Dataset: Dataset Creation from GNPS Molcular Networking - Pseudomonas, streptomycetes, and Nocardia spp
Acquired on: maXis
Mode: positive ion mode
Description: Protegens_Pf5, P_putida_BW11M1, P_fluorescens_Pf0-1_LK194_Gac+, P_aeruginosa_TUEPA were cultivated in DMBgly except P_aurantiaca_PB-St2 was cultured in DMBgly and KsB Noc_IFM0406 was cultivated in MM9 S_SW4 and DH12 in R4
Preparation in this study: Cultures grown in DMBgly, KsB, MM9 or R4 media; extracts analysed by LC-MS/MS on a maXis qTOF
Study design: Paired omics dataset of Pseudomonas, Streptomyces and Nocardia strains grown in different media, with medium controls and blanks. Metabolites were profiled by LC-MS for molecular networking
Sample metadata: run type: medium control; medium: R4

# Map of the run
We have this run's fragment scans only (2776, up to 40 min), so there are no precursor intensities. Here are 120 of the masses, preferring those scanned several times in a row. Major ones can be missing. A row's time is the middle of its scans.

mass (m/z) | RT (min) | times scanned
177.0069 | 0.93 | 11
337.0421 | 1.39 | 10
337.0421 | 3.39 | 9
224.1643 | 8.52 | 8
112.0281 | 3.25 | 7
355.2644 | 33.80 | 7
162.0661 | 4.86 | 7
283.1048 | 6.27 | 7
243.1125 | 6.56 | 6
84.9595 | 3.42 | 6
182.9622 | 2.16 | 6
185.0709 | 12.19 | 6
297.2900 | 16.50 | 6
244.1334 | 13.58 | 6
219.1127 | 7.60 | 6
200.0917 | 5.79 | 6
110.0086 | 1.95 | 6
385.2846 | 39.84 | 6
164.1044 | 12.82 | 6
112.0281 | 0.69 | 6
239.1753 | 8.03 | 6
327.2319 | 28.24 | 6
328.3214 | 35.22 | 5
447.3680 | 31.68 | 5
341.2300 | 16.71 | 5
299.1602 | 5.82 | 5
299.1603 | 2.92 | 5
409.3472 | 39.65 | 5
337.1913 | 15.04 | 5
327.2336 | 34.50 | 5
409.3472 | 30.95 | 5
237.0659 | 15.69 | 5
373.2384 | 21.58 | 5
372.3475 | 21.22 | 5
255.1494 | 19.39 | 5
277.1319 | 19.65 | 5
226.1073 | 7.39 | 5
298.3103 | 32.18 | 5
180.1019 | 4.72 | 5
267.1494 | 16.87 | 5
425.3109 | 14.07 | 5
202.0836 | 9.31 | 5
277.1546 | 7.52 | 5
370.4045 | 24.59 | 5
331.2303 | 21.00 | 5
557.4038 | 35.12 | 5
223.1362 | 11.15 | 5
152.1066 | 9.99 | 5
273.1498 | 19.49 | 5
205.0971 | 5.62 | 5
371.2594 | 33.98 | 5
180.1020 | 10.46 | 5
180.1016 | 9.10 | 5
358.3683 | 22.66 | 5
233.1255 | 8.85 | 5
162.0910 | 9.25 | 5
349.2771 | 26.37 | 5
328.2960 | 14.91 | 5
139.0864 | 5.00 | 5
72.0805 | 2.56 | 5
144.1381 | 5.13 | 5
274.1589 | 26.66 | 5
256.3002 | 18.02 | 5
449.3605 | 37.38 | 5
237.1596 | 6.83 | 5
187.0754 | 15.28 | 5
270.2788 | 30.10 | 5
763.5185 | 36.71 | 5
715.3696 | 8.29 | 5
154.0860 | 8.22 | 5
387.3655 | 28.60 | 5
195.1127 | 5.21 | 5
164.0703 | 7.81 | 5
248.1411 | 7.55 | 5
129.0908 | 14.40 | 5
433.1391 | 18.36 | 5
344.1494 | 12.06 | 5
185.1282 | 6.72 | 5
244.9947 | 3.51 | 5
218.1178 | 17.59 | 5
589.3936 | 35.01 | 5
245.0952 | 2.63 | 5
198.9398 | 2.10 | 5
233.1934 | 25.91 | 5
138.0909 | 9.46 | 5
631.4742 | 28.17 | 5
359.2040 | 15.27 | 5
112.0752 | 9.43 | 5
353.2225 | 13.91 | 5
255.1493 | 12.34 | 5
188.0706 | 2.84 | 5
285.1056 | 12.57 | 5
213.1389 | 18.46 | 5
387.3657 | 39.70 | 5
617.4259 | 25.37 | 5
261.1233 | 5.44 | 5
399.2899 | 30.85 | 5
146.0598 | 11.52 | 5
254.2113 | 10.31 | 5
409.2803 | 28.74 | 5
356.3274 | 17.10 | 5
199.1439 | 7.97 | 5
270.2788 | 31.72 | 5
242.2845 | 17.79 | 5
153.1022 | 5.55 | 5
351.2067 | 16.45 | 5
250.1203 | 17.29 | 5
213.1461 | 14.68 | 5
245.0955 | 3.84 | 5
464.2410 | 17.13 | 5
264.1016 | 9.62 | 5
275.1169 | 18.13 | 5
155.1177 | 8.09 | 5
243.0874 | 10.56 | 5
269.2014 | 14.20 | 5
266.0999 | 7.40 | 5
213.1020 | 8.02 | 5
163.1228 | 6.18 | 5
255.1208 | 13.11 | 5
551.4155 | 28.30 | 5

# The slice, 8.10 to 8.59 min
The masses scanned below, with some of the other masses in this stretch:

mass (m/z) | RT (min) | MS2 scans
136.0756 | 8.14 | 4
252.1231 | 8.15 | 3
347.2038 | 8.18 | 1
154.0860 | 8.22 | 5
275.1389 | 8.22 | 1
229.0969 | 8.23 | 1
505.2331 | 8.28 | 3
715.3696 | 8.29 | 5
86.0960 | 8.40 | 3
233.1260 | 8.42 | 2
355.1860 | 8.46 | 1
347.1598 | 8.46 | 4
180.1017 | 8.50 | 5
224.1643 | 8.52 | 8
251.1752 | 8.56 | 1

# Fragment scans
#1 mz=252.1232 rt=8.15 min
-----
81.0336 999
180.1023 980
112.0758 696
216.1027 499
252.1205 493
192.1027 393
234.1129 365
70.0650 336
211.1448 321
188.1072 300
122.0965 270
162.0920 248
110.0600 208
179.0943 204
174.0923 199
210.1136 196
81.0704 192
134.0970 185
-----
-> Likely formula C13H17NO4 ([M+H]+, ion C13H18NO4+).

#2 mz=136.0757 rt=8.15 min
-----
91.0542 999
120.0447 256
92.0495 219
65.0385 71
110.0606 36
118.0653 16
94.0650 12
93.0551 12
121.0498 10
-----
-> Ion formula C8H10NO+; adduct and structure open.

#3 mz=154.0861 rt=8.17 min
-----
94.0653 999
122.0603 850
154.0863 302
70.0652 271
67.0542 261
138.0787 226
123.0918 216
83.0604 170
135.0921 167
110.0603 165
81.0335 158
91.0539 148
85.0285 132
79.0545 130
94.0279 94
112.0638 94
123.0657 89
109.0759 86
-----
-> Likely formula C8H11NO2 ([M+H]+, ion C8H12NO2+).
Ranked candidates for C8H11NO2 [M+H]+: 43% methyl 3-pyrrolidin-2-ylprop-2-ynoate, COC(=O)C#CC1CCCN1; 3% 1-methoxy-5,6,7,8-tetrahydropyrrolizin-3-one, COC1=CC(=O)N2CCCC12; 54% not listed

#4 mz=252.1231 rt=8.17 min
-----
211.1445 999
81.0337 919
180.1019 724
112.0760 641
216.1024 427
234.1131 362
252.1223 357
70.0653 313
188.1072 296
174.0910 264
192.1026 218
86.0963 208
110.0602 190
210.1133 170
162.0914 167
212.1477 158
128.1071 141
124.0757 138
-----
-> Likely formula C13H17NO4 ([M+H]+, ion C13H18NO4+).

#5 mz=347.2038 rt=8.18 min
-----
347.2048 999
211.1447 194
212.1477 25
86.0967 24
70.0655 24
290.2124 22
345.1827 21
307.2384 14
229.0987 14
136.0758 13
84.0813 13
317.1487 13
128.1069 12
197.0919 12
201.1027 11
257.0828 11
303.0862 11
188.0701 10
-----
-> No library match. No confident formula. By mass alone: 86.0967 C5H12N+, 84.0813 C5H10N+, 70.0655 C4H8N+.

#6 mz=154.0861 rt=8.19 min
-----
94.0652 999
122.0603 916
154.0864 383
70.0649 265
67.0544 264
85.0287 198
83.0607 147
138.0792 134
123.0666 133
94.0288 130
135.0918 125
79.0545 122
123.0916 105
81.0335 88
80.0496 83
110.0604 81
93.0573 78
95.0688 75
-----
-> Likely formula C8H11NO2 ([M+H]+, ion C8H12NO2+).
Ranked candidates for C8H11NO2 [M+H]+: 43% methyl 3-pyrrolidin-2-ylprop-2-ynoate, COC(=O)C#CC1CCCN1; 3% 1-methoxy-5,6,7,8-tetrahydropyrrolizin-3-one, COC1=CC(=O)N2CCCC12; 54% not listed

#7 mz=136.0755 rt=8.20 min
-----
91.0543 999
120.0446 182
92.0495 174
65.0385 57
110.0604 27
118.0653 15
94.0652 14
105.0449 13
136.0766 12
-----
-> Ion formula C8H10NO+; adduct and structure open.

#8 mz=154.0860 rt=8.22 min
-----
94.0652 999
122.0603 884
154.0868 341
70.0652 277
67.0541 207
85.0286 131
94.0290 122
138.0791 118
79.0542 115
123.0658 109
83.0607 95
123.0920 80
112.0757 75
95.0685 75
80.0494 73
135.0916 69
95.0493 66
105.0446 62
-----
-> Likely formula C8H11NO2 ([M+H]+, ion C8H12NO2+).
Ranked candidates for C8H11NO2 [M+H]+: 43% methyl 3-pyrrolidin-2-ylprop-2-ynoate, COC(=O)C#CC1CCCN1; 3% 1-methoxy-5,6,7,8-tetrahydropyrrolizin-3-one, COC1=CC(=O)N2CCCC12; 54% not listed

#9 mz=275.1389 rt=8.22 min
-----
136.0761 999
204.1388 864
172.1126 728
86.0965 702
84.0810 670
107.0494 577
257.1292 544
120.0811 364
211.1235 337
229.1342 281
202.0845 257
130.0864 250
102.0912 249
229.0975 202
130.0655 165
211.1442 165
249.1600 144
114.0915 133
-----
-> Ion formula C15H19N2O3+; adduct and structure open.
Ranked candidates for C15H18N2O3 [M+H]+: 28% O=C1NC(Cc2ccc(O)cc2)C(=O)N2CCCCC12; 8% O=C1NC2(CCCC2)C(=O)NC1Cc1ccc(O)cc1; 64% not listed

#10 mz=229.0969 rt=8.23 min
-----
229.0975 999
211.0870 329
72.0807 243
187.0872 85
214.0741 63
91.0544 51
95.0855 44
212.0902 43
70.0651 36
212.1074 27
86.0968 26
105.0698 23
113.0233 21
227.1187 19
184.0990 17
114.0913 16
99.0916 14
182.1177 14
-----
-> Ion formula C13H13N2O2+; adduct and structure open.

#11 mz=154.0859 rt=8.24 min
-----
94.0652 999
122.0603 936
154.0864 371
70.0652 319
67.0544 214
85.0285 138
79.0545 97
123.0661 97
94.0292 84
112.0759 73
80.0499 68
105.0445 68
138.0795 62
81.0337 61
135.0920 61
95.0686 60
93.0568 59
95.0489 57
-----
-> Likely formula C8H11NO2 ([M+H]+, ion C8H12NO2+).
Ranked candidates for C8H11NO2 [M+H]+: 43% methyl 3-pyrrolidin-2-ylprop-2-ynoate, COC(=O)C#CC1CCCN1; 3% 1-methoxy-5,6,7,8-tetrahydropyrrolizin-3-one, COC1=CC(=O)N2CCCC12; 54% not listed

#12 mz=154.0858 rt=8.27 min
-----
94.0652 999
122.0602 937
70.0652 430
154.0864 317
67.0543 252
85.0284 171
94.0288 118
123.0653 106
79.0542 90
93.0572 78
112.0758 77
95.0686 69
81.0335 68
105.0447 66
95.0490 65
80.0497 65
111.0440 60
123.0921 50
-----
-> Likely formula C8H11NO2 ([M+H]+, ion C8H12NO2+).
Ranked candidates for C8H11NO2 [M+H]+: 43% methyl 3-pyrrolidin-2-ylprop-2-ynoate, COC(=O)C#CC1CCCN1; 3% 1-methoxy-5,6,7,8-tetrahydropyrrolizin-3-one, COC1=CC(=O)N2CCCC12; 54% not listed

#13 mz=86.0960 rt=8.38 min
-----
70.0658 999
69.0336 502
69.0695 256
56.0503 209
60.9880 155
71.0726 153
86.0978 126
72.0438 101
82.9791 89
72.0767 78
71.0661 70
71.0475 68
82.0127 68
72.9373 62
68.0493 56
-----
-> Best ion formula, uncertain: C5H12N+. A better scan would help confirm this.
Ranked candidates for C5H11N [M+H]+: 24% Piperidine, C1CCNCC1; 8% 1-methylpyrrolidine, CN1CCCC1; 3% Cyclopentylamine, NC1CCCC1; 65% not listed

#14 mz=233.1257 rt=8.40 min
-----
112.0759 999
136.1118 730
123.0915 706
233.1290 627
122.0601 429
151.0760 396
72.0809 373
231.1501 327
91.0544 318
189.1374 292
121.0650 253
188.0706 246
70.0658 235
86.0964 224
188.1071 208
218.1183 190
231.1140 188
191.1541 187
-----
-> Best ion formula, uncertain: C13H17N2O2+.

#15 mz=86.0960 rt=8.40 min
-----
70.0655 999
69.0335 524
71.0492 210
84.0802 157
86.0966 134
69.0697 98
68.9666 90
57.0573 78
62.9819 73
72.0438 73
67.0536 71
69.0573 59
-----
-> Best ion formula, uncertain: C5H12N+.
Ranked candidates for C5H11N [M+H]+: 12% Piperidine, C1CCNCC1; 4% 1-methylpyrrolidine, CN1CCCC1; 84% not listed

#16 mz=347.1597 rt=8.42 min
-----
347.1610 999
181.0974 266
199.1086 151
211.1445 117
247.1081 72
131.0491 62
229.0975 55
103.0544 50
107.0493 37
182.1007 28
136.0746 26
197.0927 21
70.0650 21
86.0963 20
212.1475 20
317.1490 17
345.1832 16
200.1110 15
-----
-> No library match. Tentative formulas, best first: C18H23N2O5+ 0.78. If right, neutral C18H22N2O5, [M+H]+. By mass alone: 103.0544 C8H7+, 86.0963 C5H12N+, 70.0650 C4H8N+.

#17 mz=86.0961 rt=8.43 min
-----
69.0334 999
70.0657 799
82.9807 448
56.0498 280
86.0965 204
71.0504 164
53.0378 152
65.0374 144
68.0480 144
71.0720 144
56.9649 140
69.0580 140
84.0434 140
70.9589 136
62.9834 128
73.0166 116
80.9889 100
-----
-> Best ion formula, uncertain: C5H12N+.

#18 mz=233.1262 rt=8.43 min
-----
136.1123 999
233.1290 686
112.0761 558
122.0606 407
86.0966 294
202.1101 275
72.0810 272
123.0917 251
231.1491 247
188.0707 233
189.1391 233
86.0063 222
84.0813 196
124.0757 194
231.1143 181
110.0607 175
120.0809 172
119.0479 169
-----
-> Best ion formula, uncertain: C13H17N2O2+.

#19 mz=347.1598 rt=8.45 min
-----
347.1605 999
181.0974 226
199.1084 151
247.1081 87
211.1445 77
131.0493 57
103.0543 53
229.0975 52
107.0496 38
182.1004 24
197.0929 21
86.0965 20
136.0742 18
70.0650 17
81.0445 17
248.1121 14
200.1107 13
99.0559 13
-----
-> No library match. Tentative formulas, best first: C18H23N2O5+ 0.73. If right, neutral C18H22N2O5, [M+H]+. By mass alone: 107.0496 C7H7O+, 103.0543 C8H7+, 86.0965 C5H12N+, 81.0445 C4H5N2+, 70.0650 C4H8N+.

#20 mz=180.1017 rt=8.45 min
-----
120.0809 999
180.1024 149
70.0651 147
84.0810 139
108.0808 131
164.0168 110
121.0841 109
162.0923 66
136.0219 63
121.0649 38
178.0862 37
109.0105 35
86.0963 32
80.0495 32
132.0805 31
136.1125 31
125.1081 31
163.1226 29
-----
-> Likely formula C10H13NO2 ([M+H]+, ion C10H14NO2+).

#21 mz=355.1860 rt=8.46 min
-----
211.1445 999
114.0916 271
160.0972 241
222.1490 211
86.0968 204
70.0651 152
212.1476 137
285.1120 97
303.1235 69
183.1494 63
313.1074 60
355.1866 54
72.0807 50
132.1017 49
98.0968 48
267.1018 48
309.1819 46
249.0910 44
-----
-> Tentatively CC(C)CC1C(=O)N2CCCC2C2(O)OC(C(=O)O)(C(C)C)C(=O)N12 or a related isomer (C17H26N2O6, [M+H]+).

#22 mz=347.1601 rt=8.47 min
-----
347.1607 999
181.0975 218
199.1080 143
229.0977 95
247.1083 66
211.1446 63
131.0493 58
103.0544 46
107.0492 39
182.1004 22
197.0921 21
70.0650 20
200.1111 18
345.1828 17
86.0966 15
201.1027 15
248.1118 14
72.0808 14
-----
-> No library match. Tentative formulas, best first: C18H23N2O5+ 0.79. If right, neutral C18H22N2O5, [M+H]+. By mass alone: 103.0544 C8H7+, 86.0966 C5H12N+, 72.0808 C4H10N+, 70.0650 C4H8N+.

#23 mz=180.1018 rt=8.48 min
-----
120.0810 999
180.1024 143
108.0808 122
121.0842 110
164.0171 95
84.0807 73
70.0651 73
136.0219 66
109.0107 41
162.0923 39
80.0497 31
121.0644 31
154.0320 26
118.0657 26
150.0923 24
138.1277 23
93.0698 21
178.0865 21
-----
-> Likely formula C10H13NO2 ([M+H]+, ion C10H14NO2+).

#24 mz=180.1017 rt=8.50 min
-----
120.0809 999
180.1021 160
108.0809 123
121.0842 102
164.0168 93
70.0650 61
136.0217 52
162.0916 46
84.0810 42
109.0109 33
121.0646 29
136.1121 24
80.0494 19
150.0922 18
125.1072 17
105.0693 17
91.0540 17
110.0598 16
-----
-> Likely formula C10H13NO2 ([M+H]+, ion C10H14NO2+).

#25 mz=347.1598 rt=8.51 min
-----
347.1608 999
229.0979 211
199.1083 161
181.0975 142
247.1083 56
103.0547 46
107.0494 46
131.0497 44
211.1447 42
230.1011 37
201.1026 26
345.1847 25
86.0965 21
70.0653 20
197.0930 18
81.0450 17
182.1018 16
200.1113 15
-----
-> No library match. Tentative formulas, best first: C18H23N2O5+ 0.87. If right, neutral C18H22N2O5, [M+H]+. Neutral losses: C6H10O4 to 201.1026. By mass alone: 103.0547 C8H7+, 86.0965 C5H12N+, 81.0450 C4H5N2+, 70.0653 C4H8N+.

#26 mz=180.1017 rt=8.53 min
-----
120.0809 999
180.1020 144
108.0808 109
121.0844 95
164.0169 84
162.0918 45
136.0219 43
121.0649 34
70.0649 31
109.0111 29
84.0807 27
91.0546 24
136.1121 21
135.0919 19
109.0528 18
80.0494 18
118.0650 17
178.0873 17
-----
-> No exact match. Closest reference: 2-Hydroxy-N-phenylpropanamide, CC(O)C(=O)Nc1ccccc1 ([M+H]+ 166.0863), shifted by +14.0157 (+CH2). Likely C10H13NO2, observed as [M+H]+. The scaffold is a hypothesis.

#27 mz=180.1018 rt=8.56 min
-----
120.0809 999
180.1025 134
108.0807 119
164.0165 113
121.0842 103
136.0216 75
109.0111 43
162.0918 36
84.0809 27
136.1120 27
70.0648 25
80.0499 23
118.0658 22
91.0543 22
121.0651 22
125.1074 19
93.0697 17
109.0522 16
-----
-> Likely formula C10H13NO2 ([M+H]+, ion C10H14NO2+).

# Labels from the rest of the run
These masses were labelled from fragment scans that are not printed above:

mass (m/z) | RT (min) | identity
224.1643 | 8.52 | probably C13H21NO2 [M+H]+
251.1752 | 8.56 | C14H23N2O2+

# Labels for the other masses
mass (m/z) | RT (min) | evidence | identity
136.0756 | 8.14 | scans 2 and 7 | C8H10NO+
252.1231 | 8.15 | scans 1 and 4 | probably C13H17NO4 [M+H]+
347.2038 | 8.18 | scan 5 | not assigned
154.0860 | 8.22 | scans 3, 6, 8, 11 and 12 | probably C8H11NO2 [M+H]+
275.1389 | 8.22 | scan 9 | C15H19N2O3+
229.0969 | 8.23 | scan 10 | C13H13N2O2+
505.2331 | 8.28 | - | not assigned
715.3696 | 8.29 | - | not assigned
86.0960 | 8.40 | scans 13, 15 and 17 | tentatively C5H12N+
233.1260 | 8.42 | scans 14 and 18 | tentatively C13H17N2O2+
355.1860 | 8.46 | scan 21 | tentatively CC(C)CC1C(=O)N2CCCC2C2(O)OC(C(=O)O)(C(C)C)C(=O)N12 or an isomer, C17H26N2O6 [M+H]+
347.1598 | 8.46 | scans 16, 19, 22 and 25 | not assigned
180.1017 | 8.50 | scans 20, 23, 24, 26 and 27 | probably C10H13NO2 [M+H]+